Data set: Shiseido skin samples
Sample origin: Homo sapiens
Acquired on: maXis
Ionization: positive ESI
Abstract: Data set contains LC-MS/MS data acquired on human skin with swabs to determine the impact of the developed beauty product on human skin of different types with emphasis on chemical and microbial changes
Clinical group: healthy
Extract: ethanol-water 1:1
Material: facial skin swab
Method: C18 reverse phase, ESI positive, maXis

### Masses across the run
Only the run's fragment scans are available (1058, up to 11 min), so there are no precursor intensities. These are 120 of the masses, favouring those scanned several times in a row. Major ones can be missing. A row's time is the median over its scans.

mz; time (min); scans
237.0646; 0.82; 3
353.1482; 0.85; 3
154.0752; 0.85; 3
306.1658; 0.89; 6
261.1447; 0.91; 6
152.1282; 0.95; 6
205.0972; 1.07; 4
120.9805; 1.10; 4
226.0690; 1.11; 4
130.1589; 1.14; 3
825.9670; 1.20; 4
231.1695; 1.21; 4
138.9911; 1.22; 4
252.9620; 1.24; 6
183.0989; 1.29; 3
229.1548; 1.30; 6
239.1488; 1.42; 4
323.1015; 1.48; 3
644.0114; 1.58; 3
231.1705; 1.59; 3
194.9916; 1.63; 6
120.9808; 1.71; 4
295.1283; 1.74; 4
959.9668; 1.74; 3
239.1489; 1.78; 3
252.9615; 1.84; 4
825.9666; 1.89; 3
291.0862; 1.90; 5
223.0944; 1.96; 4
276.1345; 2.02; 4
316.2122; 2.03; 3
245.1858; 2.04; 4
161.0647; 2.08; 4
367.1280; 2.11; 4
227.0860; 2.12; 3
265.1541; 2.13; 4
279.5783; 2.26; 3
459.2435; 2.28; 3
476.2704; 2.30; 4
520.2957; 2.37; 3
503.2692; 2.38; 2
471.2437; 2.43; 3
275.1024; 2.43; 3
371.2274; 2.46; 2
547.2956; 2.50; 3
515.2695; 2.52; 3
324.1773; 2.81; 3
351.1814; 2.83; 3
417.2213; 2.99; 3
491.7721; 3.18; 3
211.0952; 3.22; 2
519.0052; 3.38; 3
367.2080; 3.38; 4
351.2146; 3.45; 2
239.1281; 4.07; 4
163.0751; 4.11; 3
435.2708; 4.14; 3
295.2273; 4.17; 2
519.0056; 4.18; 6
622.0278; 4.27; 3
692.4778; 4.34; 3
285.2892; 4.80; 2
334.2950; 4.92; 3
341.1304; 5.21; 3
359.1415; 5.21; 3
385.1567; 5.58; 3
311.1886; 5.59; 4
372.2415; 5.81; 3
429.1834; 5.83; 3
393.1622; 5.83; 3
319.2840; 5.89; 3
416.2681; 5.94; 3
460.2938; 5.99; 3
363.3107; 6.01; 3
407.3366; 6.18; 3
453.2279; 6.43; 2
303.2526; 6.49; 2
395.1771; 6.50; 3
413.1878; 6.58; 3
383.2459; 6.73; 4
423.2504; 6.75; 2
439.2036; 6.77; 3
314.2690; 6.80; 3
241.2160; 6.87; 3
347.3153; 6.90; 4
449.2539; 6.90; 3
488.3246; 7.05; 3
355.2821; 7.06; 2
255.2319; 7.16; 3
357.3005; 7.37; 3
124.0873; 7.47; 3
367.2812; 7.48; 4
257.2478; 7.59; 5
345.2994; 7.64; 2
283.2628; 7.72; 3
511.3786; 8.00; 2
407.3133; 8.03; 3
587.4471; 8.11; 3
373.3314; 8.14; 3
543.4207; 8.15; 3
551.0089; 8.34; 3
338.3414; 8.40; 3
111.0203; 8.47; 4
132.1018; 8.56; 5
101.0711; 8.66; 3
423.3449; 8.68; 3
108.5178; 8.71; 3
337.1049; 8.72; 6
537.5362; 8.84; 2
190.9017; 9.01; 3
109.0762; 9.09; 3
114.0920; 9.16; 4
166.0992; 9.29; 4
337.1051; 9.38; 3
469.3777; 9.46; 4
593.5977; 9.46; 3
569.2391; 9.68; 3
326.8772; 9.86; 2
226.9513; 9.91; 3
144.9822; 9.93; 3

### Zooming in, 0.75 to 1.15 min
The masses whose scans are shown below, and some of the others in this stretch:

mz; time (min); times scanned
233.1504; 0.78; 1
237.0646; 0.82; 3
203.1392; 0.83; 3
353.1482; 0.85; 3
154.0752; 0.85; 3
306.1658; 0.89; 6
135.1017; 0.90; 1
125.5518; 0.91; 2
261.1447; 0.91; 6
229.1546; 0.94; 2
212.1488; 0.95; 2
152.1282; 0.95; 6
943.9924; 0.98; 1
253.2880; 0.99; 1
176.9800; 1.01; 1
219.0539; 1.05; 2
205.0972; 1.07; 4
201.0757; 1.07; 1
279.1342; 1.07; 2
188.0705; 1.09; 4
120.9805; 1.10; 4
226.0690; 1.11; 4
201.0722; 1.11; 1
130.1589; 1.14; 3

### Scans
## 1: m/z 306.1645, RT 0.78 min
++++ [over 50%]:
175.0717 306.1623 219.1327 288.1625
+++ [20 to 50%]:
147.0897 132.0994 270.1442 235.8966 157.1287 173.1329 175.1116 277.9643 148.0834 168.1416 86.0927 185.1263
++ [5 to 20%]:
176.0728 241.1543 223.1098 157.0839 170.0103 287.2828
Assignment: The ion is C12H24N3O6+. A better scan would help confirm this.

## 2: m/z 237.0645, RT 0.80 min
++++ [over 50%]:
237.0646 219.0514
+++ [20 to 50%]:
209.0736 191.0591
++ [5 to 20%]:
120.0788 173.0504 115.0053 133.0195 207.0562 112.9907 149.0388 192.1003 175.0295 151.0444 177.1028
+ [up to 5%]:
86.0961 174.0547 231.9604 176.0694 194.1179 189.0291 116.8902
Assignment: Reads as metal adduct ion. (p = 0.87)

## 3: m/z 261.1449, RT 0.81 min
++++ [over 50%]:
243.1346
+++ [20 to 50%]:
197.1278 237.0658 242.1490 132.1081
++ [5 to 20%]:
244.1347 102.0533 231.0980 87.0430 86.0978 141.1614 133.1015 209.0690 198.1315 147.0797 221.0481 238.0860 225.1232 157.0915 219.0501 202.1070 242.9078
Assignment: C11H21N2O5+; most likely C11H20N2O5 as [M+H]+. No structure assigned. (p = 0.79).
Chance of each structure for C11H20N2O5 [M+H]+: gamma-Glutamylleucine, CC(C)CC(NC(=O)CCC(N)C(=O)O)C(=O)O 0.43; none of these 0.57

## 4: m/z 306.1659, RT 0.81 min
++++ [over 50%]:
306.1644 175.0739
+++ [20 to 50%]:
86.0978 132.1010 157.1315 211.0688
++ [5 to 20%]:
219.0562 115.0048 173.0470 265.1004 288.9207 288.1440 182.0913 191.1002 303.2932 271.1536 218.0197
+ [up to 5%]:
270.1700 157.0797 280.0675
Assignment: C12H24N3O6+; most likely C12H23N3O6 as [M+H]+. No structure assigned. (p = 0.93) Likely class: Polypeptides. A better scan would help confirm this.

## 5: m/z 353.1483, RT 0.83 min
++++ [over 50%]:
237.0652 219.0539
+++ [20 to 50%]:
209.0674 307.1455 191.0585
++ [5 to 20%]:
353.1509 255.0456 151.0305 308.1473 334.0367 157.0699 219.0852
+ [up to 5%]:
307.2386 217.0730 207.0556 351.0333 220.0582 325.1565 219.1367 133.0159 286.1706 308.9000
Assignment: Ion formula probably C20H21N2O4+. (p = 0.71)

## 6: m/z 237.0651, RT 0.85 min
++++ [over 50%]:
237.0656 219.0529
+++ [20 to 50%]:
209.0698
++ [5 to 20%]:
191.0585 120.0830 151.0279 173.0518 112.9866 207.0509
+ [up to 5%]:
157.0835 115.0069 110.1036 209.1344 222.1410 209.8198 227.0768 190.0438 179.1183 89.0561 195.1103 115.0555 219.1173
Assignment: Reads as metal adduct ion. (p = 0.87)

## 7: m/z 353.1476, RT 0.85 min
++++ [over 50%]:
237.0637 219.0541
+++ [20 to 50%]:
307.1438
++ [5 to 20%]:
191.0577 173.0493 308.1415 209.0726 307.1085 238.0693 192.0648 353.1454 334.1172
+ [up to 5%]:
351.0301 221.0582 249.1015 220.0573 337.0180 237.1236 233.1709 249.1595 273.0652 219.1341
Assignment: Ion formula probably C20H21N2O4+. (p = 0.71)

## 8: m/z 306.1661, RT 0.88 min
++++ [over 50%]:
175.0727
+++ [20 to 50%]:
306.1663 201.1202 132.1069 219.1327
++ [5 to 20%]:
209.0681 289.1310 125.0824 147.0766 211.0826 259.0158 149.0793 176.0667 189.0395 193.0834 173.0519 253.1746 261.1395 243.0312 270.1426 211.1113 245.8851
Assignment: C12H24N3O6+; most likely C12H23N3O6 as [M+H]+. No structure assigned. (p = 0.93) Likely class: Polypeptides. A better scan would help confirm this.

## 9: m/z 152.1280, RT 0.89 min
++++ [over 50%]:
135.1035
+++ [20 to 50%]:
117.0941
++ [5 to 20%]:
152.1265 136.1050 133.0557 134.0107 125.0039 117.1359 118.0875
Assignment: C6H18NO3+; most likely C6H14O3 as [M+NH4]+. No structure assigned. A better scan would help confirm this. (p = 0.90).
Chance of each structure for C6H14O3 [M+NH4]+: 2-(2-Ethoxyethoxy)ethanol, CCOCCOCCO 0.25; 1,1'-oxydi-2-propanol, CC(O)COCC(C)O 0.05; 3-(3-hydroxypropoxy)propan-1-ol, OCCCOCCCO 0.04; none of these 0.66

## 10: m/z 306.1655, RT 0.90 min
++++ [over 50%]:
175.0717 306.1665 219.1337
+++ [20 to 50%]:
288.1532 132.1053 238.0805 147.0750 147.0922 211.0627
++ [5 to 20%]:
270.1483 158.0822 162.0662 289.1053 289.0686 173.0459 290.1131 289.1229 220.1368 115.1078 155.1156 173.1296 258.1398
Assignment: Ion formula probably C12H24N3O6+. (p = 0.57).
Chance of each structure for C12H23N3O6 [M+H]+: Ser-Ser-Ile, CCC(C)C(NC(=O)C(CO)NC(=O)C(N)CO)C(=O)O 0.19; Ser-Ser-Leu, CC(C)CC(NC(=O)C(CO)NC(=O)C(N)CO)C(=O)O 0.11; Leu-Ser-Ser, CC(C)CC(N)C(=O)NC(CO)C(=O)NC(CO)C(=O)O 0.08; none of these 0.62

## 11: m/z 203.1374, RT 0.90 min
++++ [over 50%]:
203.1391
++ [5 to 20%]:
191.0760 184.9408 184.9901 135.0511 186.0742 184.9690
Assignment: Ion formula probably C9H19N2O3+. A better scan would help confirm this.

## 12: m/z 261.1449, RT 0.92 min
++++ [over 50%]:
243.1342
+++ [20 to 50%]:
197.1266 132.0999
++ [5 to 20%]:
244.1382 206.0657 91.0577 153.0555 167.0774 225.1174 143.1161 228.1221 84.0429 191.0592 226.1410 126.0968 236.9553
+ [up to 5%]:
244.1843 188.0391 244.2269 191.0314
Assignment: C11H21N2O5+; most likely C11H20N2O5 as [M+H]+. No structure assigned. A better scan would help confirm this. (p = 0.81).
Chance of each structure for C11H20N2O5 [M+H]+: gamma-Glutamylleucine, CC(C)CC(NC(=O)CCC(N)C(=O)O)C(=O)O 0.29; none of these 0.71

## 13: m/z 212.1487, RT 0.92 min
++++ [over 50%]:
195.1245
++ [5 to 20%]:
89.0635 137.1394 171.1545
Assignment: Ion formula probably C8H22NO5+. (p = 0.54)

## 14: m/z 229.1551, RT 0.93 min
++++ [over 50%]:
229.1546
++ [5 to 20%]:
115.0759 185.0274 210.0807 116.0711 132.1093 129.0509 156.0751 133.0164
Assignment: Ion formula probably C11H21N2O3+. A better scan would help confirm this.

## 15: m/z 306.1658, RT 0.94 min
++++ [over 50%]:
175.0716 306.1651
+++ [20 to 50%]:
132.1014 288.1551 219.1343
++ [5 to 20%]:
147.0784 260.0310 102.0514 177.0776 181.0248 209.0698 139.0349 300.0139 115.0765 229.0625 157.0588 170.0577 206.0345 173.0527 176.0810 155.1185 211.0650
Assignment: Ion formula probably C12H24N3O6+. (p = 0.57).
Chance of each structure for C12H23N3O6 [M+H]+: Ser-Ser-Leu, CC(C)CC(NC(=O)C(CO)NC(=O)C(N)CO)C(=O)O 0.19; Ser-Ser-Ile, CCC(C)C(NC(=O)C(CO)NC(=O)C(N)CO)C(=O)O 0.10; Leu-Ser-Ser, CC(C)CC(N)C(=O)NC(CO)C(=O)NC(CO)C(=O)O 0.07; none of these 0.64

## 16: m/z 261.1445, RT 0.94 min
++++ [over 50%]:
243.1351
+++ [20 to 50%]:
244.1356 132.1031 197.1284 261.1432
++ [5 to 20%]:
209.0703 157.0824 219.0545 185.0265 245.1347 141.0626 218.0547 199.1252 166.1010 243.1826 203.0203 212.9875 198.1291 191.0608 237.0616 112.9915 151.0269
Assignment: C11H21N2O5+; most likely C11H20N2O5 as [M+H]+. No structure assigned. (p = 0.72)

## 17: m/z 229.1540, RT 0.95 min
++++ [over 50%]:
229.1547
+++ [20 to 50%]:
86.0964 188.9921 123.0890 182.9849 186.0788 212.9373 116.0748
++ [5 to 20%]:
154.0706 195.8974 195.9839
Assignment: Ion formula probably C11H21N2O3+. A better scan would help confirm this. Some main peaks are unassigned, so the spectrum may be mixed.

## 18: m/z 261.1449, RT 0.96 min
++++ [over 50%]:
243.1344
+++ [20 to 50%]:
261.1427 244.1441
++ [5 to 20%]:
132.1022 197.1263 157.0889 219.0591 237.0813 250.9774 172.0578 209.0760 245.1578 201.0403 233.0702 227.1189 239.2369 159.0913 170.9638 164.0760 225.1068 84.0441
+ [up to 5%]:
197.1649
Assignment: C11H21N2O5+; most likely C11H20N2O5 as [M+H]+. No structure assigned. (p = 0.87).
Chance of each structure for C11H20N2O5 [M+H]+: gamma-Glutamylleucine, CC(C)CC(NC(=O)CCC(N)C(=O)O)C(=O)O 0.36; none of these 0.64

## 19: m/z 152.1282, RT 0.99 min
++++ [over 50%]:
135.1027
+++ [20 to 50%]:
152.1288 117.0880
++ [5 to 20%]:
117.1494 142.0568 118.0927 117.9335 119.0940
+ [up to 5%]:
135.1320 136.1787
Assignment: C6H18NO3+; most likely C6H14O3 as [M+NH4]+. No structure assigned. A better scan would help confirm this. (p = 0.92).
Chance of each structure for C6H14O3 [M+NH4]+: 1,1'-oxydi-2-propanol, CC(O)COCC(C)O 0.12; 2-(2-Ethoxyethoxy)ethanol, CCOCCOCCO 0.09; none of these 0.79

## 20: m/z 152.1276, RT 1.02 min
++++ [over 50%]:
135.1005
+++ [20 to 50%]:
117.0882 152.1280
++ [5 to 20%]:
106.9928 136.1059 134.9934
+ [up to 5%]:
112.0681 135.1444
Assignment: C6H18NO3+; most likely C6H14O3 as [M+NH4]+. No structure assigned. (p = 0.80). Likely class: Organooxygen compounds.
Chance of each structure for C6H14O3 [M+NH4]+: 1,1'-oxydi-2-propanol, CC(O)COCC(C)O 0.17; poly(propylene glycol) macromolecule, CC(O)COC(C)CO 0.12; 3-(3-hydroxypropoxy)propan-1-ol, OCCCOCCCO 0.07; none of these 0.64

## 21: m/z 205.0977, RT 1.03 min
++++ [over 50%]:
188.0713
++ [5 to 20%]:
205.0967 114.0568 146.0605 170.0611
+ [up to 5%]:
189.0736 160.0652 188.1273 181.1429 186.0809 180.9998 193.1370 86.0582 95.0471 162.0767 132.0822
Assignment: Likely Tryptophan, NC(Cc1c[nH]c2ccccc12)C(=O)O (C11H12N2O2, [M+H]+). (p = 0.75). Likely class: Indoles and derivatives.
Chance of each structure for C11H12N2O2 [M+H]+: Tryptophan, NC(Cc1c[nH]c2ccccc12)C(=O)O 0.75; none of these 0.25

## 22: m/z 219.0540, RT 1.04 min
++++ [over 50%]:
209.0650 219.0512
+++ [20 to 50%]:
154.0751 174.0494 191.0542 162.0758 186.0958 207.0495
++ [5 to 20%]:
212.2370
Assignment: Reads as calcium adduct ion (CaC7H15O5+). A better scan would help confirm this. (p = 0.90)

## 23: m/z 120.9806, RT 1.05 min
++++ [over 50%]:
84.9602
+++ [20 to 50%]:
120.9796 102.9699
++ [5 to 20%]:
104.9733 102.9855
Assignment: Reads as calcium adduct ion (CaCH5O4+). (p = 0.82)

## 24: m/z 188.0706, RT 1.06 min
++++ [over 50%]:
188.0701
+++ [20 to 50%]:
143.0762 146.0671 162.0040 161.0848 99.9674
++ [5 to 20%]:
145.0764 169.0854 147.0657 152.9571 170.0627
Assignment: Elutes with scan 21, and the two masses fit one molecule, C11H12N2O2, as [M+H]+ there and [M+H-NH3]+ here. The ion is then C11H10NO2+.

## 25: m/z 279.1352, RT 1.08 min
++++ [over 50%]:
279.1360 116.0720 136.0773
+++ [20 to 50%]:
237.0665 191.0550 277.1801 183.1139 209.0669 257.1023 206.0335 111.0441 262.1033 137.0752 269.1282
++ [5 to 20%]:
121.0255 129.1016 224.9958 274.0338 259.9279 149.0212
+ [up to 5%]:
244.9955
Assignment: Tentatively tyrosyl-proline, NC(Cc1ccc(O)cc1)C(=O)N1CCCC1C(=O)O or a related isomer (C14H18N2O4, [M+H]+).

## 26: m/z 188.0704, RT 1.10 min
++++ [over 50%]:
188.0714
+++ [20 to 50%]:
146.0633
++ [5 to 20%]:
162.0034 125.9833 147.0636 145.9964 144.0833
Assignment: Appears at about the same time as scan 21, and the two masses fit one molecule, C11H12N2O2, as [M+H]+ there and [M+H-NH3]+ here. The ion is then C11H10NO2+.

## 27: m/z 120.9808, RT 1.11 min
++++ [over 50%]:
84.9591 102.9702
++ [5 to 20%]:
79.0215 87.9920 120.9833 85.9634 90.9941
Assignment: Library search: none. Formula: undetermined. Losses from the precursor: H2O to 102.9702, 2 H2O to 84.9591.

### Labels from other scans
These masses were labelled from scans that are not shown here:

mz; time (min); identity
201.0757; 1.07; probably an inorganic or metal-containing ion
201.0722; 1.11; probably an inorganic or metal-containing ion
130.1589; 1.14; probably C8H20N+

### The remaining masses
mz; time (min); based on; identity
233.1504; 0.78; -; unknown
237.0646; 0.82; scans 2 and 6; probably a metal adduct ion
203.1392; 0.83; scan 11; tentatively C9H19N2O3+
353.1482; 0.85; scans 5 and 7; tentatively C20H21N2O4+
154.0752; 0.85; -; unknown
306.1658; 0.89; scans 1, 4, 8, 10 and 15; probably C12H23N3O6 [M+H]+
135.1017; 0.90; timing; probably [M+H]+ of the molecule that gives 152.1282 (C6H14O3)
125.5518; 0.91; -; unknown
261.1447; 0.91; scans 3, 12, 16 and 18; probably C11H20N2O5 [M+H]+
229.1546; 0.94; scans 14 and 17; tentatively C11H21N2O3+
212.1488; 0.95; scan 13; tentatively C8H22NO5+
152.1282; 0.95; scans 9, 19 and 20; probably C6H14O3 [M+NH4]+
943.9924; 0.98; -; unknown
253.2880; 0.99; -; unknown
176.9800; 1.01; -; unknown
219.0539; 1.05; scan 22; probably a calcium adduct ion
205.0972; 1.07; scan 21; likely Tryptophan, C11H12N2O2 [M+H]+
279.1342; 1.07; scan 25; tentatively tyrosyl-proline or an isomer, C14H18N2O4 [M+H]+
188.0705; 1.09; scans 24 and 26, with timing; probably [M+H-NH3]+ of the molecule that gives 205.0972 (likely Tryptophan)
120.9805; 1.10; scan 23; probably a calcium adduct ion
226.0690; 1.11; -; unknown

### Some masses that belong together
- At 0.95 min, 2 masses probably come from one molecule, C6H14O3: 152.1282 [M+NH4]+ and 135.1017 [M+H]+.
- At 1.07 min, 2 masses probably come from one molecule, likely Tryptophan (C11H12N2O2): 205.0972 [M+H]+ and 188.0705 [M+H-NH3]+.